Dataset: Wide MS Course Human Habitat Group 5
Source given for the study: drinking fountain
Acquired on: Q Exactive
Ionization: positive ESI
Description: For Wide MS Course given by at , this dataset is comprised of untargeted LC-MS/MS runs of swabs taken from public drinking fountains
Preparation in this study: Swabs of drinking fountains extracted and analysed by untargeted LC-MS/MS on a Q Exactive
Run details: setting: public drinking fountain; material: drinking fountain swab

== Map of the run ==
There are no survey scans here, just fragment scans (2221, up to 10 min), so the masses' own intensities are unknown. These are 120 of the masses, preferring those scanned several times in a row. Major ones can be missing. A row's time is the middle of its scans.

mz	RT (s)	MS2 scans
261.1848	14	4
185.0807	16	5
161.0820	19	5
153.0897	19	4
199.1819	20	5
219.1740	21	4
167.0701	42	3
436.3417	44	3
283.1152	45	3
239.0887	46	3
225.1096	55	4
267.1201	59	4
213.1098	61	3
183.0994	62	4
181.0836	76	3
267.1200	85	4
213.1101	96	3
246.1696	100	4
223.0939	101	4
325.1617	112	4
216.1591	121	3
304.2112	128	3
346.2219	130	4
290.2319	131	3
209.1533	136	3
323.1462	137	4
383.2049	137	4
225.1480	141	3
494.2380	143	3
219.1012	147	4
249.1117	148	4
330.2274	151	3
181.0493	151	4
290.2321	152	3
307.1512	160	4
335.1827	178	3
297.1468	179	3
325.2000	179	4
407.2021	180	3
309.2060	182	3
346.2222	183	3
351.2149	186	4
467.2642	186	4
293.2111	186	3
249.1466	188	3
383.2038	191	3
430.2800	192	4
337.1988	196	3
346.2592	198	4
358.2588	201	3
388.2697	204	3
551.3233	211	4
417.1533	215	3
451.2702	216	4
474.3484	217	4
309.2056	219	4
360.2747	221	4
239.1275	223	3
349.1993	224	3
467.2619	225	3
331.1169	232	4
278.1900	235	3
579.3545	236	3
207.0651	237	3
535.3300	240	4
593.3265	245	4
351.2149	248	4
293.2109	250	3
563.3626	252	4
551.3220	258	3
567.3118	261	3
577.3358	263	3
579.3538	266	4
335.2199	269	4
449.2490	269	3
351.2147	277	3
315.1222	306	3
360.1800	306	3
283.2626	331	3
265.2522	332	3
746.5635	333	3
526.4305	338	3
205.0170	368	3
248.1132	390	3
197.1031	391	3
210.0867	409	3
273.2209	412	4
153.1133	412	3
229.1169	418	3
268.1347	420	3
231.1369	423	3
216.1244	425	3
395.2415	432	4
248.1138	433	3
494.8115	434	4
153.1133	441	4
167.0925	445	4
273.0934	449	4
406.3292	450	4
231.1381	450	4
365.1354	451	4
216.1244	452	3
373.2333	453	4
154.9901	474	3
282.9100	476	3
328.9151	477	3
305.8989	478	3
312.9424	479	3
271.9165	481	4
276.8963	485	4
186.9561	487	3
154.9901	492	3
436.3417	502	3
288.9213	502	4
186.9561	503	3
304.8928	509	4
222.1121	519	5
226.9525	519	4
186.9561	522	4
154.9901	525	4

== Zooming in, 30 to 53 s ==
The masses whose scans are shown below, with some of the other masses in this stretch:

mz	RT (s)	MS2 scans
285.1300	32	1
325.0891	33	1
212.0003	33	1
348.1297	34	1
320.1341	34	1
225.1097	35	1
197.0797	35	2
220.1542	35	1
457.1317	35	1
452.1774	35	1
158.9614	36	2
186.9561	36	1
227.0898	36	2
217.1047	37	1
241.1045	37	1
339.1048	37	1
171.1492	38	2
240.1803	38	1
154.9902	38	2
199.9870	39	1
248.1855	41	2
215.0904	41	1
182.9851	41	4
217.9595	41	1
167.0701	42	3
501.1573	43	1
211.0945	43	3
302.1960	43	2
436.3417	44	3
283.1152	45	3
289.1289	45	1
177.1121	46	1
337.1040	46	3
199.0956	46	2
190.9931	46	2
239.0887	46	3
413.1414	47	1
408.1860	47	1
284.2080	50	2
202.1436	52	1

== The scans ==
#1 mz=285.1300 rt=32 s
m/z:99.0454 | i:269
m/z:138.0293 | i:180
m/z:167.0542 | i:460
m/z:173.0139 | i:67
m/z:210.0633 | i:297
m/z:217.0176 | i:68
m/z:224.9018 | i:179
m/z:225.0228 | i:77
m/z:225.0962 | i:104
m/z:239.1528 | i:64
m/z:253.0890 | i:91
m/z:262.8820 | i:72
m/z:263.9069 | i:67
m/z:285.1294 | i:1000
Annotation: By mass alone: 138.0293 C5H4N3O2+.

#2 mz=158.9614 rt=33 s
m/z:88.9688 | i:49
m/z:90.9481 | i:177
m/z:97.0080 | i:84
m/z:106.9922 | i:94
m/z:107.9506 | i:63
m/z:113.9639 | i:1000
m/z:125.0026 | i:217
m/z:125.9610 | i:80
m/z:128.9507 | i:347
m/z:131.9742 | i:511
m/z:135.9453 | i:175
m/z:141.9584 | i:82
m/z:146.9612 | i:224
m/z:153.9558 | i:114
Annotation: Reads as salt cluster ion. Confidence 0.80.

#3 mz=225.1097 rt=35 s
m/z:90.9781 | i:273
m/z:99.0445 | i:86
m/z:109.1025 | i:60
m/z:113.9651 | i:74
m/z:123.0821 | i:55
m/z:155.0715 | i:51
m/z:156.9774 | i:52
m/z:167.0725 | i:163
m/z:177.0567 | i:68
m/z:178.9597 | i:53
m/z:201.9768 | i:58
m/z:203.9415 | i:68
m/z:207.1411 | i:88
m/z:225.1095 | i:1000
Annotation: Ion formula probably C10H18NaO4+.

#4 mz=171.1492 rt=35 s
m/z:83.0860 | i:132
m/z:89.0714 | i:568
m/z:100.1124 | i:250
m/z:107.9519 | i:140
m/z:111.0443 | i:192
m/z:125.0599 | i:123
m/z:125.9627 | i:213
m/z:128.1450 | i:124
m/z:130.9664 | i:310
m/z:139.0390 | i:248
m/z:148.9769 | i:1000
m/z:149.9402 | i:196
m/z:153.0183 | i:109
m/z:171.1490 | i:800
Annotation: Ion formula probably C9H19N2O+. Much of the strong signal is not assigned to this ion.

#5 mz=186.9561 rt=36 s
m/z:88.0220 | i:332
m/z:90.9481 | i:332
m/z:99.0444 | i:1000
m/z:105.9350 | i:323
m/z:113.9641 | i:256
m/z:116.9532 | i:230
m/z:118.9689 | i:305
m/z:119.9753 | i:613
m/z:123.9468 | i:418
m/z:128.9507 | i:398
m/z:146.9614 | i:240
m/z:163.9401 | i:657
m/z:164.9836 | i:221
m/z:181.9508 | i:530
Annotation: Reads as inorganic or metal-containing ion. Confidence 0.65.

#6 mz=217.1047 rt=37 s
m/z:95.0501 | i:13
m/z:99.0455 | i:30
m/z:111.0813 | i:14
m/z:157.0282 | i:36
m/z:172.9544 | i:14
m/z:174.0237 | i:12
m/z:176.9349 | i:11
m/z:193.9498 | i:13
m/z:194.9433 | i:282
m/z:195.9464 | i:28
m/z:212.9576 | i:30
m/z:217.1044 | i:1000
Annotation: Reads as inorganic or metal-containing ion. Confidence 0.80.

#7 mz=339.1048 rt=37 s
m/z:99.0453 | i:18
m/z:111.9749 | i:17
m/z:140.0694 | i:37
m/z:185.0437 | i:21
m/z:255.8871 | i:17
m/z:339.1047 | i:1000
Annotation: Ion formula probably C14H20NaO8+. This scan alone may not settle the call.

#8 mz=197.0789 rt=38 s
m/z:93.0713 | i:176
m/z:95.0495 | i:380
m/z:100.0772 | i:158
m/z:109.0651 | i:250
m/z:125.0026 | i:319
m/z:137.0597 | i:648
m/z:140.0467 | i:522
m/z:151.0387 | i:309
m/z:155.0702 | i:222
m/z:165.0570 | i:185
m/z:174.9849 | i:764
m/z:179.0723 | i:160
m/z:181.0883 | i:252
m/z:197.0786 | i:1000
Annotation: Ion formula probably C8H14NaO4+. Another ion of the same compound would help confirm this.

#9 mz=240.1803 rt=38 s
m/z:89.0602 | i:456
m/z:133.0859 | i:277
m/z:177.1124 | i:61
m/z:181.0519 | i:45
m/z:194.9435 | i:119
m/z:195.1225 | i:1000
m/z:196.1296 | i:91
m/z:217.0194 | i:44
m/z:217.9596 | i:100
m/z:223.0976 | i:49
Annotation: Ion formula probably C10H26NO5+. The call may need more than this one scan. Confidence 0.75.
Candidates for C10H22O5 [M+NH4]+, with the chance of each: 3,6,9,12-Tetraoxatetradecan-1-ol, CCOCCOCCOCCOCCO (0.54); not listed (0.46)
Fragment ions: 195.1225 C8H19O5+; 177.1124 C8H17O4+; 89.0602 C4H9O2+

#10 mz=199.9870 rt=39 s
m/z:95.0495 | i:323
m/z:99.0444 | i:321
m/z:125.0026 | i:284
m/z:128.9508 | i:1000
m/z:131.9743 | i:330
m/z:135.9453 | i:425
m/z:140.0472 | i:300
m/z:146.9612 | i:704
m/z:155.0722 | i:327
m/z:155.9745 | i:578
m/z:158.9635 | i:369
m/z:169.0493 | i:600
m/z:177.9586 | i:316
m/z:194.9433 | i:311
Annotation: Reads as inorganic or metal-containing ion. Confidence 0.80.

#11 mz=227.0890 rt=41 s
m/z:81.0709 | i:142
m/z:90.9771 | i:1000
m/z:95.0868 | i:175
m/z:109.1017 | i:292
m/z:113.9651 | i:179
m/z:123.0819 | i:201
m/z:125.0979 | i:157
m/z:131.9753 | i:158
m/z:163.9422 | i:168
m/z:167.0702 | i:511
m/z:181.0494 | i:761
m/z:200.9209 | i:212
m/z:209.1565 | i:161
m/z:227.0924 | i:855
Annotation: Ion C11H15O5+, likely [M+H]+ of C11H14O5; structure open.

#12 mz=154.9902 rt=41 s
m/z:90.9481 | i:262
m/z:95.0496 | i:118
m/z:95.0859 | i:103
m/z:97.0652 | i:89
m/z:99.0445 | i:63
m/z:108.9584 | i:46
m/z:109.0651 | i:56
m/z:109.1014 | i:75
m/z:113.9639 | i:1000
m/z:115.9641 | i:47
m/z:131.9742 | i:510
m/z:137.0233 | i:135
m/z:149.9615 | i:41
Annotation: Reads as inorganic or metal-containing ion. Confidence 0.80.

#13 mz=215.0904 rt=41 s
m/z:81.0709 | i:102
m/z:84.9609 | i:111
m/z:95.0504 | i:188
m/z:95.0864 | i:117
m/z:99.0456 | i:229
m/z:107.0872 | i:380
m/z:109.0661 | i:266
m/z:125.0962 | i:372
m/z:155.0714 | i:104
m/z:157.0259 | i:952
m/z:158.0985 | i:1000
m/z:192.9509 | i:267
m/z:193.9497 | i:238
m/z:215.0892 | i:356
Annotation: Ion formula probably C10H15O5+. Another ion of the same compound would help confirm this. Much of the strong signal is not assigned to this ion.

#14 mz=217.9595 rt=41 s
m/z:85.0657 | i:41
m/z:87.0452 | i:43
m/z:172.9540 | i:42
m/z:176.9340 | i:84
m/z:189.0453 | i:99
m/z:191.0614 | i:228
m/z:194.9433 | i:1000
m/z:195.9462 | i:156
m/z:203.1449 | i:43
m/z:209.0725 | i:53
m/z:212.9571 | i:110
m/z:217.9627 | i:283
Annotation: Reads as inorganic or metal-containing ion. Confidence 0.80.

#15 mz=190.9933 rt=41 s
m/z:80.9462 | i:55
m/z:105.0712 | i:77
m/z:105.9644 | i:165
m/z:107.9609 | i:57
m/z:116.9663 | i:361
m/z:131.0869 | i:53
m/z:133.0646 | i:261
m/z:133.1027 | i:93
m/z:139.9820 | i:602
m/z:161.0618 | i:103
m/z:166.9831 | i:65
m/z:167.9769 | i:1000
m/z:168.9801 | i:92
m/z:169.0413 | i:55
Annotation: Reads as inorganic or metal-containing ion. Confidence 0.80.

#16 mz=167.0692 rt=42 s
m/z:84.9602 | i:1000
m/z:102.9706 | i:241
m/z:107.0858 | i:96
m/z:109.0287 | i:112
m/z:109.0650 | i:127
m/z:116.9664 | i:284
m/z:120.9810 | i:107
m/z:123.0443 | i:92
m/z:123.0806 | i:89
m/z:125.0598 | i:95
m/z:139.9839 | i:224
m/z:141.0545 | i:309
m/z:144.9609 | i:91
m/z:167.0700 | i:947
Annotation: Ion formula C9H11O3+; adduct and structure open. Much of the strong signal is not assigned to this ion.

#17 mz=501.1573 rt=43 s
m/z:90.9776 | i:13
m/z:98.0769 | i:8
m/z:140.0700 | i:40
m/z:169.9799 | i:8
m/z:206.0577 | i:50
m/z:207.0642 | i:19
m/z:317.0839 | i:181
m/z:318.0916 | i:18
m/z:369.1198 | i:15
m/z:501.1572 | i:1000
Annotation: [M+Na]+ of C20H30O13; a weak lead is COc1cc(OC)c(OC2OC(COC3OCC(O)(CO)C3O)C(O)C(O)C2O)c(OC)c1 or something close to it. Confidence 0.51. Class: Organooxygen compounds.
Fragment ions: 501.1572 precursor; 369.1198 C17H21O9+; 317.0839 C11H18NaO9+; 206.0577 C11H10O4+•

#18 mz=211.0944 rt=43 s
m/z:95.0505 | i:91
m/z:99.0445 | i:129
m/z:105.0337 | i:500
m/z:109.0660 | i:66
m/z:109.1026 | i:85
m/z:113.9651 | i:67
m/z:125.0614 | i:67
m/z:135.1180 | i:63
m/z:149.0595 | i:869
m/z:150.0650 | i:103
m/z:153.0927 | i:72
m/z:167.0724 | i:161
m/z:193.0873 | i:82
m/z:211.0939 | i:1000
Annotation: Ion formula probably C9H16NaO4+. The call may need more than this one scan.

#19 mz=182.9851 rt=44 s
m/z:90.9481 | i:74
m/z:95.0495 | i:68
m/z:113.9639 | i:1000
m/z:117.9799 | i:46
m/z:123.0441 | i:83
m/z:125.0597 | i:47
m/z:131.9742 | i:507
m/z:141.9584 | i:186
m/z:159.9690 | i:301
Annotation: Reads as inorganic or metal-containing ion. This scan alone may not settle the call. Confidence 0.78.

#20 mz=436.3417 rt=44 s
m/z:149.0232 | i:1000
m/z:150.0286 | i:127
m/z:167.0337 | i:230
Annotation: Ion formula probably C26H46NO4+. This scan alone may not settle the call. Confidence 0.69.
Fragment ions: 167.0337 C8H7O4+; 149.0232 C8H5O3+

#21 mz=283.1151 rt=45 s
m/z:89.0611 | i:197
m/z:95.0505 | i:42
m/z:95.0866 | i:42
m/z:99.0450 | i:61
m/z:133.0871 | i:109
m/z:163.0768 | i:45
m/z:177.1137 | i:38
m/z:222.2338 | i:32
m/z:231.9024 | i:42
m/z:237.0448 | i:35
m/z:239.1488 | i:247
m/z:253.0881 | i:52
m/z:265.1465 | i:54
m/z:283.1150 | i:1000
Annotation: Ion formula probably C12H20NaO6+. The call may need more than this one scan.

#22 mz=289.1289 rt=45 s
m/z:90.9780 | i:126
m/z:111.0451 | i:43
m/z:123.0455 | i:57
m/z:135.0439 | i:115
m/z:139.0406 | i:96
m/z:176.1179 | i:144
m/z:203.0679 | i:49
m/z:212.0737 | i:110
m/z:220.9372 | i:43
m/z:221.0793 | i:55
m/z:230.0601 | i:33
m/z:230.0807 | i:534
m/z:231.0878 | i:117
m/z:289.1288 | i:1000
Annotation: Ion C14H17N4O3+, likely [M+H]+ of C14H16N4O3; structure open. This scan alone may not settle the call. Confidence 0.72.
Fragment ions: 289.1288 precursor; 231.0878 C11H11N4O2+; 230.0807 C13H12NO3+; 221.0793 C10H11N3O3+•; 176.1179 C10H14N3+; 135.0439 C8H7O2+; 111.0451 C6H7O2+

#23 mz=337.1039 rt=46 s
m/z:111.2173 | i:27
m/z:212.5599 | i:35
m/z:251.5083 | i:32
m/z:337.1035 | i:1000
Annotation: Ion formula C18H18NaO5+; adduct and structure open. Another ion of the same compound would help confirm this.

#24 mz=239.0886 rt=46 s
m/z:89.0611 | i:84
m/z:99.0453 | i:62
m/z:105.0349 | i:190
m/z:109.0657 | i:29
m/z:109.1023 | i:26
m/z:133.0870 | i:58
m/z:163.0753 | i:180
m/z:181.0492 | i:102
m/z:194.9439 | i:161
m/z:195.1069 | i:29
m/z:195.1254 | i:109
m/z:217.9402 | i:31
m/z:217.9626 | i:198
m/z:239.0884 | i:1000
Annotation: Ion formula C10H16NaO5+; adduct and structure open. This scan alone may not settle the call.

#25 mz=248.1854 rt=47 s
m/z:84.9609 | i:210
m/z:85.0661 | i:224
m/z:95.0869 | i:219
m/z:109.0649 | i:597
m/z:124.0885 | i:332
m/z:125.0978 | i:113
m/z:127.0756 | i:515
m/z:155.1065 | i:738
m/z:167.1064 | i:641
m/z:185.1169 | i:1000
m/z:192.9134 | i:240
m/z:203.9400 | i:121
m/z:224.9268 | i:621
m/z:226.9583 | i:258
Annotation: Ion C12H26NO4+, likely [M+NH4]+ of C12H22O4; structure open. This scan alone may not settle the call. Confidence 0.75.
Fragment ions: 185.1169 C10H17O3+; 167.1064 C10H15O2+; 155.1065 C9H15O2+; 127.0756 C7H11O2+; 109.0649 C7H9O+

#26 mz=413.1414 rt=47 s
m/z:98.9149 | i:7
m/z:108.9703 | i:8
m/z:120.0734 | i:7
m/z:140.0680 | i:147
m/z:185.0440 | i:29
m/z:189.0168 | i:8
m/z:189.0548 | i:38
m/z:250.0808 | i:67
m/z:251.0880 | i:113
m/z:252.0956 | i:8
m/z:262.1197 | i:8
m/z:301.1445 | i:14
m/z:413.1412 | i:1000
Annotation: Ion formula C17H26NaO10+; adduct and structure open. This scan alone may not settle the call.

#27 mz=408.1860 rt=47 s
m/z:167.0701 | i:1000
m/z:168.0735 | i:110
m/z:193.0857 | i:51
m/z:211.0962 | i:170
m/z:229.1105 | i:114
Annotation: [M+NH4]+ of C17H26O10; a weak lead is COc1cc(CC(O)CO)cc(OC)c1OC1OC(CO)C(O)C(O)C1O or something close to it. Confidence 0.53.
Fragment ions: 229.1105 C14H15NO2+•; 211.0962 C11H15O4+; 193.0857 C11H13O3+; 167.0701 C9H11O3+

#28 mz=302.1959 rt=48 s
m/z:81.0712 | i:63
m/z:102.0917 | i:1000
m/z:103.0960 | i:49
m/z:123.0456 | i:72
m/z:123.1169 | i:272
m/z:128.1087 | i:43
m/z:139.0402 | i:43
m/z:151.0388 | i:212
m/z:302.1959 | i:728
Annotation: [M+H]+ of C15H27NO5; best candidate, uncertain: CC1(C)CC(OC(=O)CCC(=O)O)CC(C)(C)N1CCO. This scan alone may not settle the call. Confidence 0.60.
Candidates for C15H27NO5 [M+H]+, with the chance of each: CC1(C)CC(OC(=O)CCC(=O)O)CC(C)(C)N1CCO (0.60); CC1(C)CC(O)CC(C)(C)N1CCOC(=O)CCC(=O)O (0.04); CCON1C(C)(C)CC(OC(=O)CCC(=O)O)CC1(C)C (0.03); CC(O)N1C(C)(C)CC(OC(=O)CCC(=O)O)CC1(C)C (0.03); not listed (0.30)
Fragment ions: 302.1959 precursor; 151.0388 C8H7O3+; 123.1169 C9H15+; 102.0917 C5H12NO+

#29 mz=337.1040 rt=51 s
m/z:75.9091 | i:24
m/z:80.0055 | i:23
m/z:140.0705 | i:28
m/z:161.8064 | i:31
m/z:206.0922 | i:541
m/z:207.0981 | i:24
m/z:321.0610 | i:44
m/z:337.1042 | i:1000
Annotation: Ion formula C18H18NaO5+; adduct and structure open. Another ion of the same compound would help confirm this.

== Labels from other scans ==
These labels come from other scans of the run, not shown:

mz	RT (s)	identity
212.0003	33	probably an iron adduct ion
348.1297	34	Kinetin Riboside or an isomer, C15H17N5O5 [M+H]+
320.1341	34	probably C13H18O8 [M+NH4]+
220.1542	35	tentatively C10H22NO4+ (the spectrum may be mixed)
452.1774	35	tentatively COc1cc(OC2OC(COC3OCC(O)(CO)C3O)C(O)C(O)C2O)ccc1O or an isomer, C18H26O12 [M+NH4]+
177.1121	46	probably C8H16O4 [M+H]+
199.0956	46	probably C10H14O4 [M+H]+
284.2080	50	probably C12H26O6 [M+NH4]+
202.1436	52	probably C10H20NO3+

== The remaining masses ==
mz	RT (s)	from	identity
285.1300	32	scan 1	unassigned
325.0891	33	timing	probably [M+Na]+ of the molecule that gives 320.1341 (C13H18O8)
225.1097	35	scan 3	tentatively C10H18NaO4+
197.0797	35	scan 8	tentatively C8H14NaO4+
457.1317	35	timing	probably [M+Na]+ of the molecule that gives 452.1774 (C18H26O12)
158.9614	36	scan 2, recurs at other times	probably a salt cluster ion (perhaps background, or a peak's tail)
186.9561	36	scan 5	probably an inorganic or metal-containing ion
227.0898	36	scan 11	probably C11H14O5 [M+H]+
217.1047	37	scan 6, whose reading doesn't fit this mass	unassigned
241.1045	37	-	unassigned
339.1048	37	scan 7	tentatively C14H20NaO8+
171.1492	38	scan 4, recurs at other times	tentatively C9H19N2O+ (the spectrum may be mixed) (perhaps background, or a peak's tail)
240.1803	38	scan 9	tentatively C10H26NO5+
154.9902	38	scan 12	probably an inorganic or metal-containing ion
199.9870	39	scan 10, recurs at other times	probably an inorganic or metal-containing ion (perhaps background, or a peak's tail)
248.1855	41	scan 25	probably C12H22O4 [M+NH4]+
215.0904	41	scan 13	tentatively C10H15O5+ (the spectrum may be mixed)
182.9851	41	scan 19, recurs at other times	probably an inorganic or metal-containing ion (perhaps background, or a peak's tail)
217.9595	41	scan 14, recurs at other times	probably an inorganic or metal-containing ion (perhaps background, or a peak's tail)
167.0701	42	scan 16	probably C9H11O3+ (the spectrum may be mixed)
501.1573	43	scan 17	tentatively COc1cc(OC)c(OC2OC(COC3OCC(O)(CO)C3O)C(O)C(O)C2O)c(OC)c1 or an isomer, C20H30O13 [M+Na]+
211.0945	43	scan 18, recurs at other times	tentatively C9H16NaO4+ (perhaps background, or a peak's tail)
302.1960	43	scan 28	tentatively CC1(C)CC(OC(=O)CCC(=O)O)CC(C)(C)N1CCO, C15H27NO5 [M+H]+, usually a lab contaminant
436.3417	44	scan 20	tentatively C26H46NO4+
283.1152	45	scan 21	tentatively C12H20NaO6+
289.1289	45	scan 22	probably C14H16N4O3 [M+H]+
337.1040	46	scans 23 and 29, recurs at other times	probably C18H18NaO5+ (perhaps background, or a peak's tail)
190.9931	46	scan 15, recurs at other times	probably an inorganic or metal-containing ion (perhaps background, or a peak's tail)
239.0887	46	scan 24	probably C10H16NaO5+
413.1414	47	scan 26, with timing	probably [M+Na]+ of the molecule that gives 408.1860 (tentatively COc1cc(CC(O)CO)cc(OC)c1OC1OC(CO)C(O)C(O)C1O or an isomer)
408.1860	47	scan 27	tentatively COc1cc(CC(O)CO)cc(OC)c1OC1OC(CO)C(O)C(O)C1O or an isomer, C17H26O10 [M+NH4]+

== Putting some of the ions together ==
- At 34 s, 2 masses probably come from one molecule, C13H18O8: 320.1341 [M+NH4]+ and 325.0891 [M+Na]+.
- At 35 s, 2 masses probably come from one molecule, tentatively COc1cc(OC2OC(COC3OCC(O)(CO)C3O)C(O)C(O)C2O)ccc1O or an isomer (C18H26O12): 452.1774 [M+NH4]+ and 457.1317 [M+Na]+.
- At 47 s, 2 masses probably come from one molecule, tentatively COc1cc(CC(O)CO)cc(OC)c1OC1OC(CO)C(O)C(O)C1O or an isomer (C17H26O10): 408.1860 [M+NH4]+ and 413.1414 [M+Na]+.